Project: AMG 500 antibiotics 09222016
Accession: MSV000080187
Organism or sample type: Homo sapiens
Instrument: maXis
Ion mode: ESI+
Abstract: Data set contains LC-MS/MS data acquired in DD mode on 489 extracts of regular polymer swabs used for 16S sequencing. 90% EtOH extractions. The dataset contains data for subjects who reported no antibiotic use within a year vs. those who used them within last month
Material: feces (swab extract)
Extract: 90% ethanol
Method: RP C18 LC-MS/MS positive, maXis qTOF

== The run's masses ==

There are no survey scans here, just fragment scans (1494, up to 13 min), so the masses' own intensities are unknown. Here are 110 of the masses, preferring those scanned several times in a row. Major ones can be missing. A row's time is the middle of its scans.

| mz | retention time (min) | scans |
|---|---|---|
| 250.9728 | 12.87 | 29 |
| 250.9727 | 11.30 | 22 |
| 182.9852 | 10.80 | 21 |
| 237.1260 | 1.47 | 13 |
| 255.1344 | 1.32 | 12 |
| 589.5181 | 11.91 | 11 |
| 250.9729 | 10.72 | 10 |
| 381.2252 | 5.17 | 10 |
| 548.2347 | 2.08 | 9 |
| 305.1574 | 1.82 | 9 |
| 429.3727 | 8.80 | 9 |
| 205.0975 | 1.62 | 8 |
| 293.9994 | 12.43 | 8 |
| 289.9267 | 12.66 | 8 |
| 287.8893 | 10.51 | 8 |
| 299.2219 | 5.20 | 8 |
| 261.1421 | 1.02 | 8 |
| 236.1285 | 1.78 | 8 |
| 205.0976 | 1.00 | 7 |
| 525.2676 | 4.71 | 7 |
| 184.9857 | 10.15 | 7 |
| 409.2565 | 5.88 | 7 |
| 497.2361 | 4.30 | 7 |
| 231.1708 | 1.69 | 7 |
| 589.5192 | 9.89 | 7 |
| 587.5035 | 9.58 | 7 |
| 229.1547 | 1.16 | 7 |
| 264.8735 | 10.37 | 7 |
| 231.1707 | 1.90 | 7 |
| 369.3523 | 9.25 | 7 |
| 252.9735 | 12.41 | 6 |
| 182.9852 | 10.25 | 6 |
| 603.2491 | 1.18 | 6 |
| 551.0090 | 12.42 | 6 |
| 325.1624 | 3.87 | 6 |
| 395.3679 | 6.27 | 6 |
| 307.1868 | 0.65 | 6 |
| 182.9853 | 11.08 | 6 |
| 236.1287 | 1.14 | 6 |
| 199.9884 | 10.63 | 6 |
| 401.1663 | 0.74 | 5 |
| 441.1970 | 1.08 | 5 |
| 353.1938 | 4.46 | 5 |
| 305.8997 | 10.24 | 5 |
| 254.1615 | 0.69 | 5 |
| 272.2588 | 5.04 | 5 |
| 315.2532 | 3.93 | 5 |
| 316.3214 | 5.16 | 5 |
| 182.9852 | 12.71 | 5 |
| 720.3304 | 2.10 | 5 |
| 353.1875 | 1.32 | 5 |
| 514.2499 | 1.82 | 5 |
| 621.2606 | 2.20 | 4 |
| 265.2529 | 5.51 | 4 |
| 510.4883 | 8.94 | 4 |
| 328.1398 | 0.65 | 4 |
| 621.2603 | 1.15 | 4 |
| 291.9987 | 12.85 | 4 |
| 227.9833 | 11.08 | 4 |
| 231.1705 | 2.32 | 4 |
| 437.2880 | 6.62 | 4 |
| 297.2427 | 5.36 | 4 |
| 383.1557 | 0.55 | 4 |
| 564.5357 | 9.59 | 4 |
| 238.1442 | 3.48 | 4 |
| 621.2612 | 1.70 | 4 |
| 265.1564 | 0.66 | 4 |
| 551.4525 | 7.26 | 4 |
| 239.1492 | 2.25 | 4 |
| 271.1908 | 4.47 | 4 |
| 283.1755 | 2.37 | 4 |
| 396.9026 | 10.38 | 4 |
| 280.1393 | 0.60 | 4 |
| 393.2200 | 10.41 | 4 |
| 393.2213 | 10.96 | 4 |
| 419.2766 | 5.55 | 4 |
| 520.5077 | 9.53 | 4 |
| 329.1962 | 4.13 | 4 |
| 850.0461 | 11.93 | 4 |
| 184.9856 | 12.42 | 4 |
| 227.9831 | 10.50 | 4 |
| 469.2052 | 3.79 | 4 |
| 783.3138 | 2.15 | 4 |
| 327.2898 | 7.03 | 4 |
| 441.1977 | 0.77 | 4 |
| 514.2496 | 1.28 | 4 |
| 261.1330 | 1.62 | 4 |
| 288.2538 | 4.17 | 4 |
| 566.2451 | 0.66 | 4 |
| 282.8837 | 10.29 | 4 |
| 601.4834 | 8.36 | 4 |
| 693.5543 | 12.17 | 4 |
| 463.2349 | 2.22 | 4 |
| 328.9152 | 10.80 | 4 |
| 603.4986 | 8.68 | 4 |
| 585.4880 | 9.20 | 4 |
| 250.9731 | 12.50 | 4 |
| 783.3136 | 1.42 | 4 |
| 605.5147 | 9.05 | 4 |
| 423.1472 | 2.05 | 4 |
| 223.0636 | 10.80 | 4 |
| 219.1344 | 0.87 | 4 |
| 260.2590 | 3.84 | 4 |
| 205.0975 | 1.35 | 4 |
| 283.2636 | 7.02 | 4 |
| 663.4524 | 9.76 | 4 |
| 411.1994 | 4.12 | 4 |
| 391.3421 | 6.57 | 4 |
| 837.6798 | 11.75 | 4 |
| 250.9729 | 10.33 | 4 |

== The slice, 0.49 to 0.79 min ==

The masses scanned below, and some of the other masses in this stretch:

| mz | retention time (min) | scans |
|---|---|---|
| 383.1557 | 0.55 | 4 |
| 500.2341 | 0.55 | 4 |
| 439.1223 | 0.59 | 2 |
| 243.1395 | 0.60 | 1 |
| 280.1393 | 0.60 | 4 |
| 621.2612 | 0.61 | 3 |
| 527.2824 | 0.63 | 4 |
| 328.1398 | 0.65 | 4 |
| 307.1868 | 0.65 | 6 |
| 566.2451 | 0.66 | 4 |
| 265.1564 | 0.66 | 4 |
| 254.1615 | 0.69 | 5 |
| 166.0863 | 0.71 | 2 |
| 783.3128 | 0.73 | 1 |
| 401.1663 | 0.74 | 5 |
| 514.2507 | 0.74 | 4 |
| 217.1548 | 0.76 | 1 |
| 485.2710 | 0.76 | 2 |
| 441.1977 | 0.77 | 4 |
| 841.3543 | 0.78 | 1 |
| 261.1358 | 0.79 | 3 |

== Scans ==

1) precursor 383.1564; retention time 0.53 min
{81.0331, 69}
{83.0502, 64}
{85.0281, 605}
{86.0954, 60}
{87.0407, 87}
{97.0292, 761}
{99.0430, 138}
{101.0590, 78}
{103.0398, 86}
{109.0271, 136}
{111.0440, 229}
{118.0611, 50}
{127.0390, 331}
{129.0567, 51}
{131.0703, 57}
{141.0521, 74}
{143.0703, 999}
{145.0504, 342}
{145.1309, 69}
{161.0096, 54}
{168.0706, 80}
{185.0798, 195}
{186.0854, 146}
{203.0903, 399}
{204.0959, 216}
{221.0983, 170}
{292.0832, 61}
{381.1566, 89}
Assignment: Ion formula C15H27O11+; adduct and structure open.

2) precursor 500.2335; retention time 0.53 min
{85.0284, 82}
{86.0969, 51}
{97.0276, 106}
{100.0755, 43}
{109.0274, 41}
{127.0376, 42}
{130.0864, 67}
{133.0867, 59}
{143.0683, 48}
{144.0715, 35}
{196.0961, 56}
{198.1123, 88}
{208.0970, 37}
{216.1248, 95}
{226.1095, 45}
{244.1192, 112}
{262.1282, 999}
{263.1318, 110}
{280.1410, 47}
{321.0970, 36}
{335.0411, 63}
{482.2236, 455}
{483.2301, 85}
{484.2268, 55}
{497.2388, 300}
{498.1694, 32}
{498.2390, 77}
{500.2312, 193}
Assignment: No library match. Formula: undetermined. Low-mass fragments fit 130.0864 C6H12NO2+, 85.0284 C4H5O2+.

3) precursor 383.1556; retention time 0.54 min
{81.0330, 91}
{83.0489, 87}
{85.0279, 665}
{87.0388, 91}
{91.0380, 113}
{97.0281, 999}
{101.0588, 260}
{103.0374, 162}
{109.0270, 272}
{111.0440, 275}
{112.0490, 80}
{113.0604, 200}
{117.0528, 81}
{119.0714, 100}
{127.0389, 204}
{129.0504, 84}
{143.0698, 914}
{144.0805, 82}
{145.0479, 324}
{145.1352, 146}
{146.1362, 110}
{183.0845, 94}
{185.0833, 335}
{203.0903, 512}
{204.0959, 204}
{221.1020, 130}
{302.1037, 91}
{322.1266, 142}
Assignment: Ion formula C15H27O11+; adduct and structure open.

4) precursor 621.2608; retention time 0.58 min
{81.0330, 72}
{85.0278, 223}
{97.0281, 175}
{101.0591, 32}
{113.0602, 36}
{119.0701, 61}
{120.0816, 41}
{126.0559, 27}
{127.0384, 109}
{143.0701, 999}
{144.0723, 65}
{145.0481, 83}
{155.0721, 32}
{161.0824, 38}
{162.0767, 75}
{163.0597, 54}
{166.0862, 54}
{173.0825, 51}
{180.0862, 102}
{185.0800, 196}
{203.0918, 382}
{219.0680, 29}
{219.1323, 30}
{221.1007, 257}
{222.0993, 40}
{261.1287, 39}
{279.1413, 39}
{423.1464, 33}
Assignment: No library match. Formula: undetermined. Low-mass fragments fit 162.0767 C7H8N5+, 143.0701 C7H11O3+, 127.0384 C6H7O3+, 97.0281 C5H5O2+, 85.0278 C4H5O2+.

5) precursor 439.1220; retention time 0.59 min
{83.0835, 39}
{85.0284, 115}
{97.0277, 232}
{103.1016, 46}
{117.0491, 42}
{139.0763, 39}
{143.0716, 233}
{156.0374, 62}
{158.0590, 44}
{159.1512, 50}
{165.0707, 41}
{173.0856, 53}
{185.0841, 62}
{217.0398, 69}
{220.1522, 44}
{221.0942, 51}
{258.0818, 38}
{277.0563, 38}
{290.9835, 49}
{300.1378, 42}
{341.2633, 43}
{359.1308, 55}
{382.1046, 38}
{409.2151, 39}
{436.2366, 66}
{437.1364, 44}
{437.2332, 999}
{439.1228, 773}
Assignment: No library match. Formula: undetermined. Low-mass fragments fit 97.0277 C5H5O2+, 85.0284 C4H5O2+.

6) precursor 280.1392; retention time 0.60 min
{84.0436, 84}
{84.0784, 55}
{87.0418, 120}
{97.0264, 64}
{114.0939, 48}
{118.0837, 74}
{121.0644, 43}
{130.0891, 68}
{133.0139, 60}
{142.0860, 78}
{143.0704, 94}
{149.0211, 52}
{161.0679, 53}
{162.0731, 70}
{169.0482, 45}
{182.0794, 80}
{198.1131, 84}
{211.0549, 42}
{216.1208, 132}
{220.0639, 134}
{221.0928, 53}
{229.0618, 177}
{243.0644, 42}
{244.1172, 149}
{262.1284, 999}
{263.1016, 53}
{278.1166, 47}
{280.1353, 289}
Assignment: Tentative composition C11H22NO7+.
Chance of each structure for C11H21NO7 [M+H]+:
  N-(1-deoxy-fructopyranos-1-yl)-valine betaine, CC(C)C(NCC1(O)OCC(O)C(O)C1O)C(=O)O 14%
  N-(1-Deoxy-1-fructosyl)valine, CC(C)C(NCC1(O)OC(CO)C(O)C1O)C(=O)O 8%
  CC(C)C(NCC(=O)C(O)C(O)C(O)CO)C(=O)O 6%
  none of these 72%

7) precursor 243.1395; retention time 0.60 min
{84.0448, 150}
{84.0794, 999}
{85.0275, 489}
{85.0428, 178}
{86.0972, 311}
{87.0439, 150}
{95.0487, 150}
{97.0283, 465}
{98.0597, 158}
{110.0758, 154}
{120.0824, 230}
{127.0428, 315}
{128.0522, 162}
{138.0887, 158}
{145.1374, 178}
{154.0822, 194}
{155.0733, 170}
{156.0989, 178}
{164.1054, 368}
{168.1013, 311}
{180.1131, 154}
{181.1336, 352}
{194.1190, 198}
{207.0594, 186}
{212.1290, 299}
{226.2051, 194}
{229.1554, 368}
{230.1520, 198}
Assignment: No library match. Formula: undetermined. Low-mass fragments fit 97.0283 C5H5O2+, 95.0487 C6H7O+, 87.0439 C4H7O2+.

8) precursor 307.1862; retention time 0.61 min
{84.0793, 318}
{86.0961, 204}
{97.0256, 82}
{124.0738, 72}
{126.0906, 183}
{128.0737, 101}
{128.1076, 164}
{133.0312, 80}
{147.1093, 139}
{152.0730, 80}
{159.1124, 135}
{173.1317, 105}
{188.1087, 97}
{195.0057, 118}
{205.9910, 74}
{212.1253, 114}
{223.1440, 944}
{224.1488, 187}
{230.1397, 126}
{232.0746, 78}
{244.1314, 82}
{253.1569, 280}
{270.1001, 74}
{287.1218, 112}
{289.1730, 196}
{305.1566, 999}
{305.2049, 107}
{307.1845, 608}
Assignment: Tentative composition C13H27N2O6+. A better scan would help confirm this.

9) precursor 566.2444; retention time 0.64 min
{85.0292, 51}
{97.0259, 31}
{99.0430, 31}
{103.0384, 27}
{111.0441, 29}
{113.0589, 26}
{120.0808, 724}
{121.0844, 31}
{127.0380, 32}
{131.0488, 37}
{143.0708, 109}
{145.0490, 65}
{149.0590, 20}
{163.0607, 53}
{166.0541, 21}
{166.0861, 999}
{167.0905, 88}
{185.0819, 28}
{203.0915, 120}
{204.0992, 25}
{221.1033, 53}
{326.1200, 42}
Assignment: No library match. Formula: undetermined. Low-mass fragments fit 166.0861 C9H12NO2+, 163.0607 C7H7N4O+, 145.0490 C6H9O4+, 120.0808 C8H10N+.

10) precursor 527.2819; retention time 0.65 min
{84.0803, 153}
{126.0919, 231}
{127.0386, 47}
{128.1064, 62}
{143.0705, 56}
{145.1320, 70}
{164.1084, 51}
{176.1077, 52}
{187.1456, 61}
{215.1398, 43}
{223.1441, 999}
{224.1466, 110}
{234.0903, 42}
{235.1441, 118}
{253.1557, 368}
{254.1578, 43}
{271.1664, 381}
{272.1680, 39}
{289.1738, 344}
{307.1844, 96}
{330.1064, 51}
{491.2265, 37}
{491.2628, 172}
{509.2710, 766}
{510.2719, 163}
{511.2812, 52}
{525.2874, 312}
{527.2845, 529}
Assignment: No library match. Formula: undetermined. Low-mass fragments fit 128.1064 C7H14NO+, 84.0803 C5H10N+.

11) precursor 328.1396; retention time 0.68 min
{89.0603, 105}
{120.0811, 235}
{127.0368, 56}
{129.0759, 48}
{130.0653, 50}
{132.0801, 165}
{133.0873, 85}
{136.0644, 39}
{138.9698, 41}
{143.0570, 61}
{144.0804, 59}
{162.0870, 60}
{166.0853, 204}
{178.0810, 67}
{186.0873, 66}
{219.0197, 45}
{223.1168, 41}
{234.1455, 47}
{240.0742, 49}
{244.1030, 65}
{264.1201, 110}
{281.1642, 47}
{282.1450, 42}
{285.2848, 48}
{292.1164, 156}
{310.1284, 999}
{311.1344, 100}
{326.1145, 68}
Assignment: Likely formula C15H21NO7 ([M+H]+, ion C15H22NO7+).
Chance of each structure for C15H21NO7 [M+H]+:
  NC(Cc1ccccc1)C(=O)OCC(O)C(O)C(O)C(O)C=O 7%
  O=CC(NC(Cc1ccccc1)C(=O)O)C(O)C(O)C(O)CO 6%
  NC(Cc1ccccc1)C(=O)OCC1OC(O)(CO)C(O)C1O 3%
  none of these 84%

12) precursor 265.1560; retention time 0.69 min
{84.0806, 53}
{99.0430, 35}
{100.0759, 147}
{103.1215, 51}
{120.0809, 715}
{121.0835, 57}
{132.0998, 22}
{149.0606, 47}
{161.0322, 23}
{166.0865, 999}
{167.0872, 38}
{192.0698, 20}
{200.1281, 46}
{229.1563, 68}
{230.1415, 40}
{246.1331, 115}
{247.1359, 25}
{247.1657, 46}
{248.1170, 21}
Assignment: Tentatively 2-(5-aminopentanoylamino)-3-phenylpropanoic acid, NCCCCC(=O)NC(Cc1ccccc1)C(=O)O or a related isomer (C14H20N2O3, [M+H]+). Class: Carboxylic acids and derivatives.
Chance of each structure for C14H20N2O3 [M+H]+:
  2-(5-aminopentanoylamino)-3-phenylpropanoic acid, NCCCCC(=O)NC(Cc1ccccc1)C(=O)O 24%
  2-(4-aminopentanoylamino)-3-phenylpropanoic acid, CC(N)CCC(=O)NC(Cc1ccccc1)C(=O)O 11%
  2-[(4-amino-2-methylbutanoyl)amino]-3-phenylpropanoic acid, CC(CCN)C(=O)NC(Cc1ccccc1)C(=O)O 4%
  none of these 61%

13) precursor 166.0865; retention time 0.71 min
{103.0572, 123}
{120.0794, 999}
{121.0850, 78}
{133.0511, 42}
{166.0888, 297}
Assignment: Tentative composition C9H12NO2+. A better scan would help confirm this.

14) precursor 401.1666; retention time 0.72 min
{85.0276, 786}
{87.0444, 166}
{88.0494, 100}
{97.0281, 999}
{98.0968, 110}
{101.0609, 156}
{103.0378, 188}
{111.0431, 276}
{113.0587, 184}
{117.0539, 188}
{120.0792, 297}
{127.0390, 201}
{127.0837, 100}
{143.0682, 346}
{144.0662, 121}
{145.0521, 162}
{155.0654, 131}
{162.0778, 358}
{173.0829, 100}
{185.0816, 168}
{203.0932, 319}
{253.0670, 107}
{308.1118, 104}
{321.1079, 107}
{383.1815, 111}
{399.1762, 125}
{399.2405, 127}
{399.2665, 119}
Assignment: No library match. Formula: undetermined. Low-mass fragments fit 127.0390 C6H7O3+, 117.0539 C5H9O3+, 97.0281 C5H5O2+.

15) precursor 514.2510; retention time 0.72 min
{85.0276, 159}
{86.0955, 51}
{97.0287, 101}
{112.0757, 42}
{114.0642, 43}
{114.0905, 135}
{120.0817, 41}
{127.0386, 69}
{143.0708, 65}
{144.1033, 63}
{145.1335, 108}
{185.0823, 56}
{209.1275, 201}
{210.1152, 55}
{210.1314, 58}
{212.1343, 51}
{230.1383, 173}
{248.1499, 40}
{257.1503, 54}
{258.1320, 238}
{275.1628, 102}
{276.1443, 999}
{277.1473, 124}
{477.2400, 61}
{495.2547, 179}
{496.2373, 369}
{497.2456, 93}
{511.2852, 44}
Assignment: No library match. Formula: undetermined. Low-mass fragments fit 145.1335 C7H17N2O+, 127.0386 C6H7O3+.

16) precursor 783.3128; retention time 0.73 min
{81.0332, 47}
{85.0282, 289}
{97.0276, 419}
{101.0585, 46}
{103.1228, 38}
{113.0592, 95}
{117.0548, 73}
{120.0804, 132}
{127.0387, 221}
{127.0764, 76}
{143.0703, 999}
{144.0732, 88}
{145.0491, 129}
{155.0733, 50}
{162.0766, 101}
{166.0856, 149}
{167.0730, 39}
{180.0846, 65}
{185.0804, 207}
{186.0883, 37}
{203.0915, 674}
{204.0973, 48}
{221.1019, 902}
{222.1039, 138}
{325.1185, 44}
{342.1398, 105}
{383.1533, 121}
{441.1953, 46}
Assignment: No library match. Formula: undetermined. Low-mass fragments fit 145.0491 C6H9O4+, 143.0703 C7H11O3+, 127.0387 C6H7O3+, 120.0804 C8H10N+, 85.0282 C4H5O2+.

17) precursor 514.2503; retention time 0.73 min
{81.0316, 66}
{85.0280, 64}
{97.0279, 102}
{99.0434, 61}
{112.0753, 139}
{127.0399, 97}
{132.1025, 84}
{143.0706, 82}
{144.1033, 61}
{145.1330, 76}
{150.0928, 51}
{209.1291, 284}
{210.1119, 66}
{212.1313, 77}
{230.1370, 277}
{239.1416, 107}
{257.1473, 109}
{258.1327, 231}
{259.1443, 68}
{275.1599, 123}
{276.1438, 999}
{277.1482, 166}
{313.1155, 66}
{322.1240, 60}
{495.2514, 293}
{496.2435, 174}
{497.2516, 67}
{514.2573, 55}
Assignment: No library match. Formula: undetermined. Low-mass fragments fit 145.1330 C7H17N2O+, 112.0753 C6H10NO+, 99.0434 C5H7O2+, 97.0279 C5H5O2+, 85.0280 C4H5O2+.

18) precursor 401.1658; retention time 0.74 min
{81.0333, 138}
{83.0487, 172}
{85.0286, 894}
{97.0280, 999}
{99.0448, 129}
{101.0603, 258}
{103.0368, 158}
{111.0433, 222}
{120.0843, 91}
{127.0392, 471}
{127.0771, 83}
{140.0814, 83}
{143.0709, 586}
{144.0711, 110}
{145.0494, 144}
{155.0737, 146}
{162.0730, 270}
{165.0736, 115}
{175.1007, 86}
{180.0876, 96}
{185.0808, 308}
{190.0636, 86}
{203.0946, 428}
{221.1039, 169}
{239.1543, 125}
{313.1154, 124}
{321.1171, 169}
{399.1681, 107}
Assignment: Likely formula C15H28O12 ([M+H]+, ion C15H29O12+).
Chance of each structure for C15H28O12 [M+H]+:
  CC(O)COC1OC(CO)C(OC2OC(CO)C(O)C(O)C2O)C(O)C1O 14%
  CC(O)COC1C(O)C(CO)OC(OC2C(CO)OC(O)C(O)C2O)C1O 9%
  CC(O)COC1OC(CO)C(O)C(OC2OC(CO)C(O)C(O)C2O)C1O 8%
  OCCCOC1C(O)C(CO)OC(OC2C(CO)OC(O)C(O)C2O)C1O 5%
  none of these 64%

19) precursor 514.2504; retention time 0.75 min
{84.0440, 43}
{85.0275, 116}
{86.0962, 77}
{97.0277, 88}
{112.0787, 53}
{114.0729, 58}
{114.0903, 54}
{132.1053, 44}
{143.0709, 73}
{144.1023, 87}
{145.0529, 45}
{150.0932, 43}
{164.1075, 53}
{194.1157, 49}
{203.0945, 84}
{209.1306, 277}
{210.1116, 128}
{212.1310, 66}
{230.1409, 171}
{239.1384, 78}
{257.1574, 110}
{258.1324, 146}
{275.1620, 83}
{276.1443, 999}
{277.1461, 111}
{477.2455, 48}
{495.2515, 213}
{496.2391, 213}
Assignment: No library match. Formula: undetermined. Losses from the precursor: H2O to 496.2391. Low-mass fragments fit 86.0962 C5H12N+.

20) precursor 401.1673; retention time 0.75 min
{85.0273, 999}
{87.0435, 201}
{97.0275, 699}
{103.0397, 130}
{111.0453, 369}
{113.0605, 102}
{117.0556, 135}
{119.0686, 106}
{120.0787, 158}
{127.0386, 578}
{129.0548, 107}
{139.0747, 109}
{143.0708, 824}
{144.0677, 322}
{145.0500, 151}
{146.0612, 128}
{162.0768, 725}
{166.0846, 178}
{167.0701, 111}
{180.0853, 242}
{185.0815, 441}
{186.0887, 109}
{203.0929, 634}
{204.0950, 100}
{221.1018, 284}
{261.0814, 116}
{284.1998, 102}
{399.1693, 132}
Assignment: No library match. Formula: undetermined. Low-mass fragments fit 167.0701 C9H11O3+, 162.0768 C7H8N5+, 127.0386 C6H7O3+, 87.0435 C4H7O2+.

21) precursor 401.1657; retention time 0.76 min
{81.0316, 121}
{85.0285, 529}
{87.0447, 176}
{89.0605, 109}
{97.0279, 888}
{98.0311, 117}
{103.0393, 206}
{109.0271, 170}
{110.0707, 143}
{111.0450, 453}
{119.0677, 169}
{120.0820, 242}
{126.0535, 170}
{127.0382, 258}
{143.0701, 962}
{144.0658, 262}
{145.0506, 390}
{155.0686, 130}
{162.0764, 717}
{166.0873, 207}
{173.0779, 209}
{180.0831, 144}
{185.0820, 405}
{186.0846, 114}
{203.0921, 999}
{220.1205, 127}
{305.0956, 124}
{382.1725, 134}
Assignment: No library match. Formula: undetermined. Low-mass fragments fit 145.0506 C7H5N4+, 143.0701 C7H11O3+, 110.0707 C5H8N3+, 97.0279 C5H5O2+, 85.0285 C4H5O2+.

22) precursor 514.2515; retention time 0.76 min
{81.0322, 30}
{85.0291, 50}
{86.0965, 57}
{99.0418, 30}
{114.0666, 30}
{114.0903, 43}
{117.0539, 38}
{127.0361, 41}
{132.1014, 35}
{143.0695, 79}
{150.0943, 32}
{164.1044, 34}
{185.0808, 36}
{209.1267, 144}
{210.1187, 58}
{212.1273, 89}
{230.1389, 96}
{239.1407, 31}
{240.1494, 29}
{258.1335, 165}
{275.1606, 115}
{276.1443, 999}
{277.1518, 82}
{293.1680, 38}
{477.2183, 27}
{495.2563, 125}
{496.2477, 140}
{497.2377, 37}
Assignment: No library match. Formula: undetermined. Low-mass fragments fit 143.0695 C7H11O3+, 86.0965 C5H12N+.

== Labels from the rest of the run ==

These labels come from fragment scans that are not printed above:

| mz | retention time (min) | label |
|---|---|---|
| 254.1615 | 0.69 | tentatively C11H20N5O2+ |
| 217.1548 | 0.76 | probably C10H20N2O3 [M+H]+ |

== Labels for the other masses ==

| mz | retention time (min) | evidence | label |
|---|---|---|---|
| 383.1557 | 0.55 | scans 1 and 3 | C15H27O11+ |
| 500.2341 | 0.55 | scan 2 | unknown |
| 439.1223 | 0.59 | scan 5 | unknown |
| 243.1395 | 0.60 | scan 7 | unknown |
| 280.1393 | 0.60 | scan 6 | tentatively C11H22NO7+ |
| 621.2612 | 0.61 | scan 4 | unknown |
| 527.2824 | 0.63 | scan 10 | unknown |
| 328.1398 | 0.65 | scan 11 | probably C15H21NO7 [M+H]+ |
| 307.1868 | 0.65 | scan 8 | tentatively C13H27N2O6+ |
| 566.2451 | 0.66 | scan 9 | unknown |
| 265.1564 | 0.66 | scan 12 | tentatively 2-(5-aminopentanoylamino)-3-phenylpropanoic acid or an isomer, C14H20N2O3 [M+H]+ |
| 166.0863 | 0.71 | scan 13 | tentatively C9H12NO2+ |
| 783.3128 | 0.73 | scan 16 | unknown |
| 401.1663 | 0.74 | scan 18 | probably C15H28O12 [M+H]+ |
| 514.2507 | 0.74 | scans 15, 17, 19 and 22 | unknown |
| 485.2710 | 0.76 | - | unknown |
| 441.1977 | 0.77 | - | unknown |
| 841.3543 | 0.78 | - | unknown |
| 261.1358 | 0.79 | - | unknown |